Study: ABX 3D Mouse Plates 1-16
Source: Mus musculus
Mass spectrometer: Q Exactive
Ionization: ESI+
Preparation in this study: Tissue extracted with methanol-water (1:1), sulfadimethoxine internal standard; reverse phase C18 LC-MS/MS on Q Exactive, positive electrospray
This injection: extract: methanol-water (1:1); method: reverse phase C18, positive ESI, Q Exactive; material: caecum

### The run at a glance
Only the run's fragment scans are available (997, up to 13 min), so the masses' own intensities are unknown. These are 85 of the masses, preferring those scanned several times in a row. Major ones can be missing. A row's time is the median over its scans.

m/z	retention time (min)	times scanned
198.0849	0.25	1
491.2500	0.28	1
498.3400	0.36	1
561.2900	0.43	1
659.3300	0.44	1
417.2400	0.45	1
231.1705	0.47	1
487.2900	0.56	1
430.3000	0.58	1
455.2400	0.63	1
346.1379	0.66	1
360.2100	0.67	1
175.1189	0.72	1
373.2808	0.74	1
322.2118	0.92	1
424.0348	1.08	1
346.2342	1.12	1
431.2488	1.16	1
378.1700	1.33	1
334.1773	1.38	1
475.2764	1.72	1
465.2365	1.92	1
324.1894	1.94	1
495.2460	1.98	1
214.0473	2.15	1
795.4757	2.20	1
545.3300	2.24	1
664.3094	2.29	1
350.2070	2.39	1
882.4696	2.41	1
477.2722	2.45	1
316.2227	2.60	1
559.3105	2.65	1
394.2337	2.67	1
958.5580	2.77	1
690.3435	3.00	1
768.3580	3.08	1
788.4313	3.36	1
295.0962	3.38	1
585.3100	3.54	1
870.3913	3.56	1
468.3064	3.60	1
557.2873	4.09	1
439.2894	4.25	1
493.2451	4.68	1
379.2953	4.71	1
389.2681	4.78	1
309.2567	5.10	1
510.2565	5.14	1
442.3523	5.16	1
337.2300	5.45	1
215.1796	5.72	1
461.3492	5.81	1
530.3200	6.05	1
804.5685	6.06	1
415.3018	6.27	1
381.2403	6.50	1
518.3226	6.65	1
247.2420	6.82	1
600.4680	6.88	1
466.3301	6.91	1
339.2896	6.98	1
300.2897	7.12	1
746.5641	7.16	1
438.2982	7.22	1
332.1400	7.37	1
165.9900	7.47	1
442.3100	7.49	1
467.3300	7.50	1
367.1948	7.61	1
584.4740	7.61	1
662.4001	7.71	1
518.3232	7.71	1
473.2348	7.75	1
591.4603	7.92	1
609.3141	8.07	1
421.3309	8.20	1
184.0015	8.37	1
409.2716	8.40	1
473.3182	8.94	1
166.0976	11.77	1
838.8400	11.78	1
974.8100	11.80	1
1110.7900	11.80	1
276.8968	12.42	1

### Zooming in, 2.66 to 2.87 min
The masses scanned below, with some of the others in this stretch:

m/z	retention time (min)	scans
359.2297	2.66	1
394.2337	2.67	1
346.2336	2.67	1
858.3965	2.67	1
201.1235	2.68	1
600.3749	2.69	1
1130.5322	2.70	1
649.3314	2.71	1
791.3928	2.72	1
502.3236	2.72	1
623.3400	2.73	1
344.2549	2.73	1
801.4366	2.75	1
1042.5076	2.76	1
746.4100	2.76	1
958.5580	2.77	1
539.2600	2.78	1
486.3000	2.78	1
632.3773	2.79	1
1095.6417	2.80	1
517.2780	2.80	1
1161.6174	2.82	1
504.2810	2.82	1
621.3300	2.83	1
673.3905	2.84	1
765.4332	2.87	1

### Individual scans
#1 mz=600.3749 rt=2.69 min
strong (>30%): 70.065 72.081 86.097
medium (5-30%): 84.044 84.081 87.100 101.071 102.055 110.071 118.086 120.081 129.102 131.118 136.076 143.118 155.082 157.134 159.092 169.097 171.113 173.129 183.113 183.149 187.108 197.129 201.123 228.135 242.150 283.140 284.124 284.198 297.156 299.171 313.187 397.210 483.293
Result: Fragments with one fitting formula: 173.129 C8H17N2O2+, 159.092 C10H11N2+, 157.134 C8H17N2O+, 155.082 C7H11N2O2+, 143.118 C7H15N2O+, 136.076 C8H10NO+, 131.118 C6H15N2O+, 120.081 C8H10N+, 118.086 C5H12NO2+, 110.071 C5H8N3+, 102.055 C4H8NO2+, 101.071 C4H9N2O+, 86.097 C5H12N+, 84.081 C5H10N+, 84.044 C4H6NO+, 72.081 C4H10N+, 70.065 C4H8N+. Possible markers: 86.097 (leucine or isoleucine immonium), 70.065 (proline immonium).

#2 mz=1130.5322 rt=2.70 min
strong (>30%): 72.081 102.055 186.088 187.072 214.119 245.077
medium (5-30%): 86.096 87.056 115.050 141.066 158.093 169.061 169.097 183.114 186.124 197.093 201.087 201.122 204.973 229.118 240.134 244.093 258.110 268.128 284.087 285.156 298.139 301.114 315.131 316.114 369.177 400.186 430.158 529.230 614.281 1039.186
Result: Fragments with one fitting formula: 169.061 C7H9N2O3+, 141.066 C6H9N2O2+, 115.050 C4H7N2O2+, 102.055 C4H8NO2+, 87.056 C3H7N2O+, 86.096 C5H12N+, 72.081 C4H10N+.

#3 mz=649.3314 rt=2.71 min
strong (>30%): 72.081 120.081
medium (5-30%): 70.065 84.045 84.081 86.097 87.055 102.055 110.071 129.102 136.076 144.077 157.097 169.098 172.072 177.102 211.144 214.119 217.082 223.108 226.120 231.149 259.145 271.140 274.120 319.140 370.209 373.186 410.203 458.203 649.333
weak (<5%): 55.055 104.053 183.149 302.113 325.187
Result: Ion C29H45N8O9+, likely [M+H]+ of C29H44N8O9; structure open. (p = 0.84).
Assigned peaks:
m/z 55.055 C4H7+
m/z 70.065 C4H8N+
m/z 72.081 C4H10N+
m/z 84.045 C4H6NO+
m/z 84.081 C5H10N+
m/z 86.097 C5H12N+
m/z 87.055 C3H7N2O+
m/z 102.055 C4H8NO2+
m/z 110.071 C5H8N3+
m/z 120.081 C8H10N+
m/z 136.076 C8H10NO+
m/z 144.077 C5H10N3O2+
m/z 157.097 C7H13N2O2+
m/z 169.098 C8H13N2O2+
m/z 172.072 C6H10N3O3+
m/z 177.102 C10H13N2O+
m/z 183.149 C10H19N2O+
m/z 211.144 C11H19N2O2+
m/z 214.119 C9H16N3O3+
m/z 217.082 C8H13N2O5+
m/z 223.108 C11H15N2O3+
m/z 231.149 C14H19N2O+
m/z 259.145 C15H19N2O2+
m/z 271.140 C11H19N4O4+
m/z 410.203 C18H28N5O6+
m/z 458.203 C22H28N5O6+
m/z 649.333 C29H45N8O9+ precursor

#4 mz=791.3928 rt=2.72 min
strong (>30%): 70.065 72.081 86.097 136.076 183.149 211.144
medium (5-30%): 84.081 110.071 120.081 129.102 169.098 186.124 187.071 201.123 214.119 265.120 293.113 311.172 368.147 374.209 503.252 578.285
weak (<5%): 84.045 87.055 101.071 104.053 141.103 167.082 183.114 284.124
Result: Ion C36H55N8O12+, likely [M+H]+ of C36H54N8O12; structure open. (p = 0.81). Class: Polypeptides.
Assigned peaks:
m/z 70.065 C4H8N+
m/z 72.081 C4H10N+
m/z 84.045 C4H6NO+
m/z 84.081 C5H10N+
m/z 86.097 C5H12N+
m/z 101.071 C4H9N2O+
m/z 110.071 C5H8N3+
m/z 120.081 C8H10N+
m/z 136.076 C8H10NO+
m/z 169.098 C8H13N2O2+
m/z 183.149 C10H19N2O+
m/z 186.124 C8H16N3O2+
m/z 187.071 C7H11N2O4+
m/z 201.123 C9H17N2O3+
m/z 211.144 C11H19N2O2+
m/z 214.119 C9H16N3O3+
m/z 293.113 C14H17N2O5+

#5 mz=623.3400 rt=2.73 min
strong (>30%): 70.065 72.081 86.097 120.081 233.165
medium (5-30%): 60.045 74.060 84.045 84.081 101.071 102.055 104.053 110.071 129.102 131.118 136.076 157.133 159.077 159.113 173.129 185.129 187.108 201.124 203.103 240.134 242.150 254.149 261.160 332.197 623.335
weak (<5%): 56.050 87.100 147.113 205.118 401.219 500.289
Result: Fragments with one fitting formula: 173.129 C8H17N2O2+, 159.113 C7H15N2O2+, 159.077 C6H11N2O3+, 136.076 C8H10NO+, 131.118 C6H15N2O+, 120.081 C8H10N+, 110.071 C5H8N3+, 102.055 C4H8NO2+, 101.071 C4H9N2O+, 86.097 C5H12N+, 84.081 C5H10N+, 84.045 C4H6NO+, 74.060 C3H8NO+, 72.081 C4H10N+, 70.065 C4H8N+, 60.045 C2H6NO+. Possible markers: 136.076 (tyrosine immonium), 120.081 (phenylalanine immonium), 110.071 (histidine immonium). Candidate ion formulas, none certain: C29H47N6O9+, score 0.08.

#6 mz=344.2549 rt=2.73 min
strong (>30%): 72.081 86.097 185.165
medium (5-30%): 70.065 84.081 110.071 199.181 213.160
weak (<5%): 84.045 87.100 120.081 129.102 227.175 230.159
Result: Ion C17H34N3O4+, likely [M+H]+ of C17H33N3O4; structure open. (p = 0.97). Class: Polypeptides.
Ranked candidates for C17H33N3O4 [M+H]+:
0.06 Val-Ile-Ile, CCC(C)C(NC(=O)C(NC(=O)C(N)C(C)C)C(C)CC)C(=O)O
0.04 Val-Ile-Leu, CCC(C)C(NC(=O)C(N)C(C)C)C(=O)NC(CC(C)C)C(=O)O
0.03 Val-Leu-Ile, CCC(C)C(NC(=O)C(CC(C)C)NC(=O)C(N)C(C)C)C(=O)O
0.87 none of these
Assigned peaks:
m/z 70.065 C4H8N+
m/z 72.081 C4H10N+
m/z 84.081 C5H10N+
m/z 86.097 C5H12N+
m/z 110.071 C5H8N3+
m/z 120.081 C8H10N+
m/z 185.165 C10H21N2O+
m/z 199.181 C11H23N2O+
m/z 213.160 C11H21N2O2+

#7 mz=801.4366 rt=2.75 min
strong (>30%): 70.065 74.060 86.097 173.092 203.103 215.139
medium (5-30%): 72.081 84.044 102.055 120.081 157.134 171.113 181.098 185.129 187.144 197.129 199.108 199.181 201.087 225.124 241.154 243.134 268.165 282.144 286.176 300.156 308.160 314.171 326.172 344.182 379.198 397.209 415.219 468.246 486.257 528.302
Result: Fragments with one fitting formula: 173.092 C7H13N2O3+, 171.113 C8H15N2O2+, 157.134 C8H17N2O+, 120.081 C8H10N+, 102.055 C4H8NO2+, 86.097 C5H12N+, 84.044 C4H6NO+, 74.060 C3H8NO+, 72.081 C4H10N+, 70.065 C4H8N+. Possible markers: 86.097 (leucine or isoleucine immonium), 70.065 (proline immonium).

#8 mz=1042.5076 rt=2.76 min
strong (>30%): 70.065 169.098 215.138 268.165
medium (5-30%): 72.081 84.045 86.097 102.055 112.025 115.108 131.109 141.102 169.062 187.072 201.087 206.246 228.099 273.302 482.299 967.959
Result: Fragments with one fitting formula: 169.098 C8H13N2O2+, 102.055 C4H8NO2+, 86.097 C5H12N+, 84.045 C4H6NO+, 72.081 C4H10N+, 70.065 C4H8N+. Possible markers: 70.065 (proline immonium).

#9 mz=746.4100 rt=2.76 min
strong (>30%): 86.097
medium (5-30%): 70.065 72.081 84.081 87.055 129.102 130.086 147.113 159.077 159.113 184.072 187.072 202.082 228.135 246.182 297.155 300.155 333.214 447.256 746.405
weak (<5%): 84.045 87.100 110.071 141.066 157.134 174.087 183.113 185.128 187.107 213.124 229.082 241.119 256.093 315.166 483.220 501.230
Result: Fragments with one fitting formula: 159.113 C7H15N2O2+, 159.077 C6H11N2O3+, 147.113 C6H15N2O2+, 130.086 C6H12NO2+, 87.055 C3H7N2O+, 86.097 C5H12N+, 84.081 C5H10N+, 72.081 C4H10N+, 70.065 C4H8N+. Possible markers: 84.081 (lysine or pipecolate immonium).

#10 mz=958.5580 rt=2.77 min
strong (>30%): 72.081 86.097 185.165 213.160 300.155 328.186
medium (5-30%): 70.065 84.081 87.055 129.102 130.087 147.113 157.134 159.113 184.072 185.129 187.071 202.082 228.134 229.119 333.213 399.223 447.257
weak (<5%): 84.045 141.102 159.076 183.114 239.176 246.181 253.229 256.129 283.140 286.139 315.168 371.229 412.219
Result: Tentative composition C42H76N11O14+. (p = 0.89). Class: Carboxylic acids and derivatives.
Assigned peaks:
m/z 70.065 C4H8N+
m/z 72.081 C4H10N+
m/z 84.081 C5H10N+
m/z 86.097 C5H12N+
m/z 87.055 C3H7N2O+
m/z 130.087 C6H12NO2+
m/z 147.113 C6H15N2O2+
m/z 157.134 C8H17N2O+
m/z 159.076 C6H11N2O3+
m/z 159.113 C7H15N2O2+
m/z 185.129 C9H17N2O2+
m/z 185.165 C10H21N2O+
m/z 187.071 C7H11N2O4+
m/z 202.082 C7H12N3O4+
m/z 213.160 C11H21N2O2+
m/z 228.134 C10H18N3O3+
m/z 229.119 C10H17N2O4+
m/z 246.181 C11H24N3O3+
m/z 300.155 C13H22N3O5+
m/z 328.186 C15H26N3O5+
m/z 333.213 C14H29N4O5+

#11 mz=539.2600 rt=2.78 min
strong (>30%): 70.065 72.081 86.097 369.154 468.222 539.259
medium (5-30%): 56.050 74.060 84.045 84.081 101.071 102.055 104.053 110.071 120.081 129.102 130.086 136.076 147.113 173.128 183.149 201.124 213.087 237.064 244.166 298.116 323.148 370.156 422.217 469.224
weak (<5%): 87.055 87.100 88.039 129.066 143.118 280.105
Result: Ion C25H36N6NaO6+, likely [M+Na]+ of C25H36N6O6; structure open. This ion alone may not settle the call. (p = 0.72).
Assigned peaks:
m/z 56.050 C3H6N+
m/z 70.065 C4H8N+
m/z 72.081 C4H10N+
m/z 74.060 C3H8NO+
m/z 84.045 C4H6NO+
m/z 84.081 C5H10N+
m/z 86.097 C5H12N+
m/z 87.055 C3H7N2O+
m/z 88.039 C3H6NO2+
m/z 101.071 C4H9N2O+
m/z 102.055 C4H8NO2+
m/z 110.071 C5H8N3+
m/z 120.081 C8H10N+
m/z 129.066 C5H9N2O2+
m/z 130.086 C6H12NO2+
m/z 136.076 C8H10NO+
m/z 143.118 C7H15N2O+
m/z 147.113 C6H15N2O2+
m/z 173.128 C8H17N2O2+
m/z 183.149 C10H19N2O+
m/z 201.124 C9H17N2O3+
m/z 237.064 C12H10N2NaO2+
m/z 244.166 C11H22N3O3+
m/z 280.105 C11H14N5O4+
m/z 422.217 C21H29N5NaO3+
m/z 468.222 C22H31N5NaO5+
m/z 539.259 C25H36N6NaO6+ precursor

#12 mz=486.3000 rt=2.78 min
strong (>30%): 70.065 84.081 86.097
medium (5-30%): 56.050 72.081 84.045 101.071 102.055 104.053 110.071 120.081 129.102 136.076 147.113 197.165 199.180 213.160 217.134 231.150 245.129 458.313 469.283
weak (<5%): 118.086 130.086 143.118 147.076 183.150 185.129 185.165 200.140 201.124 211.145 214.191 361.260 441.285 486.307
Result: Fragments with one fitting formula: 147.113 C6H15N2O2+, 136.076 C8H10NO+, 120.081 C8H10N+, 110.071 C5H8N3+, 102.055 C4H8NO2+, 101.071 C4H9N2O+, 86.097 C5H12N+, 84.081 C5H10N+, 84.045 C4H6NO+, 72.081 C4H10N+, 70.065 C4H8N+, 56.050 C3H6N+. Possible markers: 120.081 (phenylalanine immonium), 86.097 (leucine or isoleucine immonium), 84.081 (lysine or pipecolate immonium). Candidate ion formulas, none certain: C24H44N3O5S+, score 0.39.

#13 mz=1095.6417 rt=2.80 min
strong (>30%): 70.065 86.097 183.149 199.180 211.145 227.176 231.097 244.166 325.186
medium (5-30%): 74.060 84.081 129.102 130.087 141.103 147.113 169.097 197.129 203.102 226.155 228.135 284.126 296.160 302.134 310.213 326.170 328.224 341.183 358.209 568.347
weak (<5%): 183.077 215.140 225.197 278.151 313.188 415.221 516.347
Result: Tentative composition C50H87N12O15+. (p = 0.89). Class: Polypeptides.
Assigned peaks:
m/z 70.065 C4H8N+
m/z 74.060 C3H8NO+
m/z 84.081 C5H10N+
m/z 86.097 C5H12N+
m/z 130.087 C6H12NO2+
m/z 141.103 C7H13N2O+
m/z 147.113 C6H15N2O2+
m/z 169.097 C8H13N2O2+
m/z 183.077 C8H11N2O3+
m/z 183.149 C10H19N2O+
m/z 197.129 C10H17N2O2+
m/z 199.180 C11H23N2O+
m/z 203.102 C8H15N2O4+
m/z 211.145 C11H19N2O2+
m/z 215.140 C10H19N2O3+
m/z 225.197 C13H25N2O+
m/z 226.155 C11H20N3O2+
m/z 227.176 C12H23N2O2+
m/z 228.135 C10H18N3O3+
m/z 231.097 C9H15N2O5+
m/z 244.166 C11H22N3O3+
m/z 278.151 C14H20N3O3+
m/z 296.160 C14H22N3O4+
m/z 302.134 C12H20N3O6+
m/z 310.213 C16H28N3O3+
m/z 415.221 C19H27N8O3+

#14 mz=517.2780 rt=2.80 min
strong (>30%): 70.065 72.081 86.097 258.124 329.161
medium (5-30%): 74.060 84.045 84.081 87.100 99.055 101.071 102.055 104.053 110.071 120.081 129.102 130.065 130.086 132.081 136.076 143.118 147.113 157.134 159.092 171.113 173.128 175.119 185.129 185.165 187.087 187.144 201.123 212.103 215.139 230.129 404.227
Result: Comes out with scan 11, and together they fit one molecule, C25H36N6O6, as [M+Na]+ there and [M+H]+ here. The ion is then C25H37N6O6+.
Assigned peaks:
m/z 70.065 C4H8N+
m/z 72.081 C4H10N+
m/z 74.060 C3H8NO+
m/z 84.045 C4H6NO+
m/z 84.081 C5H10N+
m/z 86.097 C5H12N+
m/z 99.055 C4H7N2O+
m/z 101.071 C4H9N2O+
m/z 102.055 C4H8NO2+
m/z 110.071 C5H8N3+
m/z 120.081 C8H10N+
m/z 130.065 C9H8N+
m/z 130.086 C6H12NO2+
m/z 132.081 C9H10N+
m/z 136.076 C8H10NO+
m/z 143.118 C7H15N2O+
m/z 147.113 C6H15N2O2+
m/z 157.134 C8H17N2O+
m/z 159.092 C10H11N2+
m/z 171.113 C8H15N2O2+
m/z 173.128 C8H17N2O2+
m/z 175.119 C6H15N4O2+
m/z 185.129 C9H17N2O2+
m/z 185.165 C10H21N2O+
m/z 187.087 C11H11N2O+
m/z 187.144 C9H19N2O2+
m/z 201.123 C9H17N2O3+
m/z 212.103 C9H14N3O3+
m/z 215.139 C10H19N2O3+
m/z 230.129 C13H16N3O+
m/z 258.124 C14H16N3O2+
m/z 329.161 C17H21N4O3+

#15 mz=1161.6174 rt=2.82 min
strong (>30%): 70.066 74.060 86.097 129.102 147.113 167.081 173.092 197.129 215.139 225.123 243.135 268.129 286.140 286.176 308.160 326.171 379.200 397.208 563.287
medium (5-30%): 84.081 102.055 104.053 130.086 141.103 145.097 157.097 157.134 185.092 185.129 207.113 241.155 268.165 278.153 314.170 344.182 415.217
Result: Tentative composition C50H89N12O17S+. (p = 0.53).
Assigned peaks:
m/z 70.066 C4H8N+
m/z 74.060 C3H8NO+
m/z 84.081 C5H10N+
m/z 86.097 C5H12N+
m/z 102.055 C4H8NO2+
m/z 104.053 C4H10NS+
m/z 130.086 C6H12NO2+
m/z 141.103 C7H13N2O+
m/z 145.097 C6H13N2O2+
m/z 147.113 C6H15N2O2+
m/z 157.097 C7H13N2O2+
m/z 157.134 C8H17N2O+
m/z 167.081 C8H11N2O2+
m/z 173.092 C7H13N2O3+
m/z 185.129 C9H17N2O2+
m/z 215.139 C10H19N2O3+

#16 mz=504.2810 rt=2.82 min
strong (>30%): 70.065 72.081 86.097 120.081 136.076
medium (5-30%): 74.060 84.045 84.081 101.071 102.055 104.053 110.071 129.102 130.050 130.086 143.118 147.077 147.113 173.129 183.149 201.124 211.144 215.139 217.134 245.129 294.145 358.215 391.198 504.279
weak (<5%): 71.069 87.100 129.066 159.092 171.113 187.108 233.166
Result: Tentative composition C25H38N5O6+. (p = 0.69).
Assigned peaks:
m/z 70.065 C4H8N+
m/z 72.081 C4H10N+
m/z 74.060 C3H8NO+
m/z 84.045 C4H6NO+
m/z 84.081 C5H10N+
m/z 86.097 C5H12N+
m/z 101.071 C4H9N2O+
m/z 102.055 C4H8NO2+
m/z 110.071 C5H8N3+
m/z 120.081 C8H10N+
m/z 129.066 C5H9N2O2+
m/z 130.050 C5H8NO3+
m/z 130.086 C6H12NO2+
m/z 136.076 C8H10NO+
m/z 143.118 C7H15N2O+
m/z 147.077 C5H11N2O3+
m/z 147.113 C6H15N2O2+
m/z 171.113 C8H15N2O2+
m/z 173.129 C8H17N2O2+
m/z 183.149 C10H19N2O+
m/z 201.124 C9H17N2O3+
m/z 211.144 C11H19N2O2+
m/z 215.139 C10H19N2O3+
m/z 217.134 C13H17N2O+
m/z 245.129 C14H17N2O2+
m/z 294.145 C14H20N3O4+
m/z 391.198 C19H27N4O5+
m/z 504.279 C25H38N5O6+ precursor

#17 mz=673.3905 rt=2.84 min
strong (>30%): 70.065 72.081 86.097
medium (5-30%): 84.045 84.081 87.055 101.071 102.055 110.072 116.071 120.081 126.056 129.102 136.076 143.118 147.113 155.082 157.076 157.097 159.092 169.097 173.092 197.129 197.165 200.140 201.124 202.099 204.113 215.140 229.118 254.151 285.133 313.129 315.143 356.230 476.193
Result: Fragments with one fitting formula: 173.092 C7H13N2O3+, 159.092 C10H11N2+, 157.076 C10H9N2+, 155.082 C7H11N2O2+, 147.113 C6H15N2O2+, 143.118 C7H15N2O+, 136.076 C8H10NO+, 126.056 C6H8NO2+, 120.081 C8H10N+, 116.071 C5H10NO2+, 110.072 C5H8N3+, 102.055 C4H8NO2+, 101.071 C4H9N2O+, 87.055 C3H7N2O+, 86.097 C5H12N+, 84.081 C5H10N+, 84.045 C4H6NO+, 72.081 C4H10N+, 70.065 C4H8N+. Possible markers: 159.092 (tryptophan immonium), 136.076 (tyrosine immonium), 86.097 (leucine or isoleucine immonium). Candidate ion formulas, none certain: C33H57N2O12+, score 0.24.

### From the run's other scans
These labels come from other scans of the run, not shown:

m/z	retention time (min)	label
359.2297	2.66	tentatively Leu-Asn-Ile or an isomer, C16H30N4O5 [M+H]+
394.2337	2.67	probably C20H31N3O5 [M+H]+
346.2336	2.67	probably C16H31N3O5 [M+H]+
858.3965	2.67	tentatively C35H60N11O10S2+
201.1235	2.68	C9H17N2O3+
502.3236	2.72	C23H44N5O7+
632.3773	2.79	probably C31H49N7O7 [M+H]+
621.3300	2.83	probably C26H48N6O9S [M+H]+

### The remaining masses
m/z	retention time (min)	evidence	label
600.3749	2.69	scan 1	no label
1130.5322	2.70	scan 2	no label
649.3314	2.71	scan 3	probably C29H44N8O9 [M+H]+
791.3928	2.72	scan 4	probably C36H54N8O12 [M+H]+
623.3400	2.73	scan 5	no label
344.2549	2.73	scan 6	probably C17H33N3O4 [M+H]+
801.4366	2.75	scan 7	no label
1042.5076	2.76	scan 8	no label
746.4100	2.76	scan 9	no label
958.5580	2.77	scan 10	tentatively C42H76N11O14+
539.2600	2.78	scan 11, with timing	probably [M+Na]+ of the molecule that gives 517.2780 (C25H36N6O6)
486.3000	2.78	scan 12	no label
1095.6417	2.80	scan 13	tentatively C50H87N12O15+
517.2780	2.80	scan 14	probably C25H36N6O6 [M+H]+
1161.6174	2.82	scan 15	tentatively C50H89N12O17S+
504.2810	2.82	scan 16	tentatively C25H38N5O6+
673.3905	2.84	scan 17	no label
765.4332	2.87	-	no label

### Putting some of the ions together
- At 2.80 min, 2 masses probably come from one molecule, C25H36N6O6: 517.2780 [M+H]+ and 539.2600 [M+Na]+.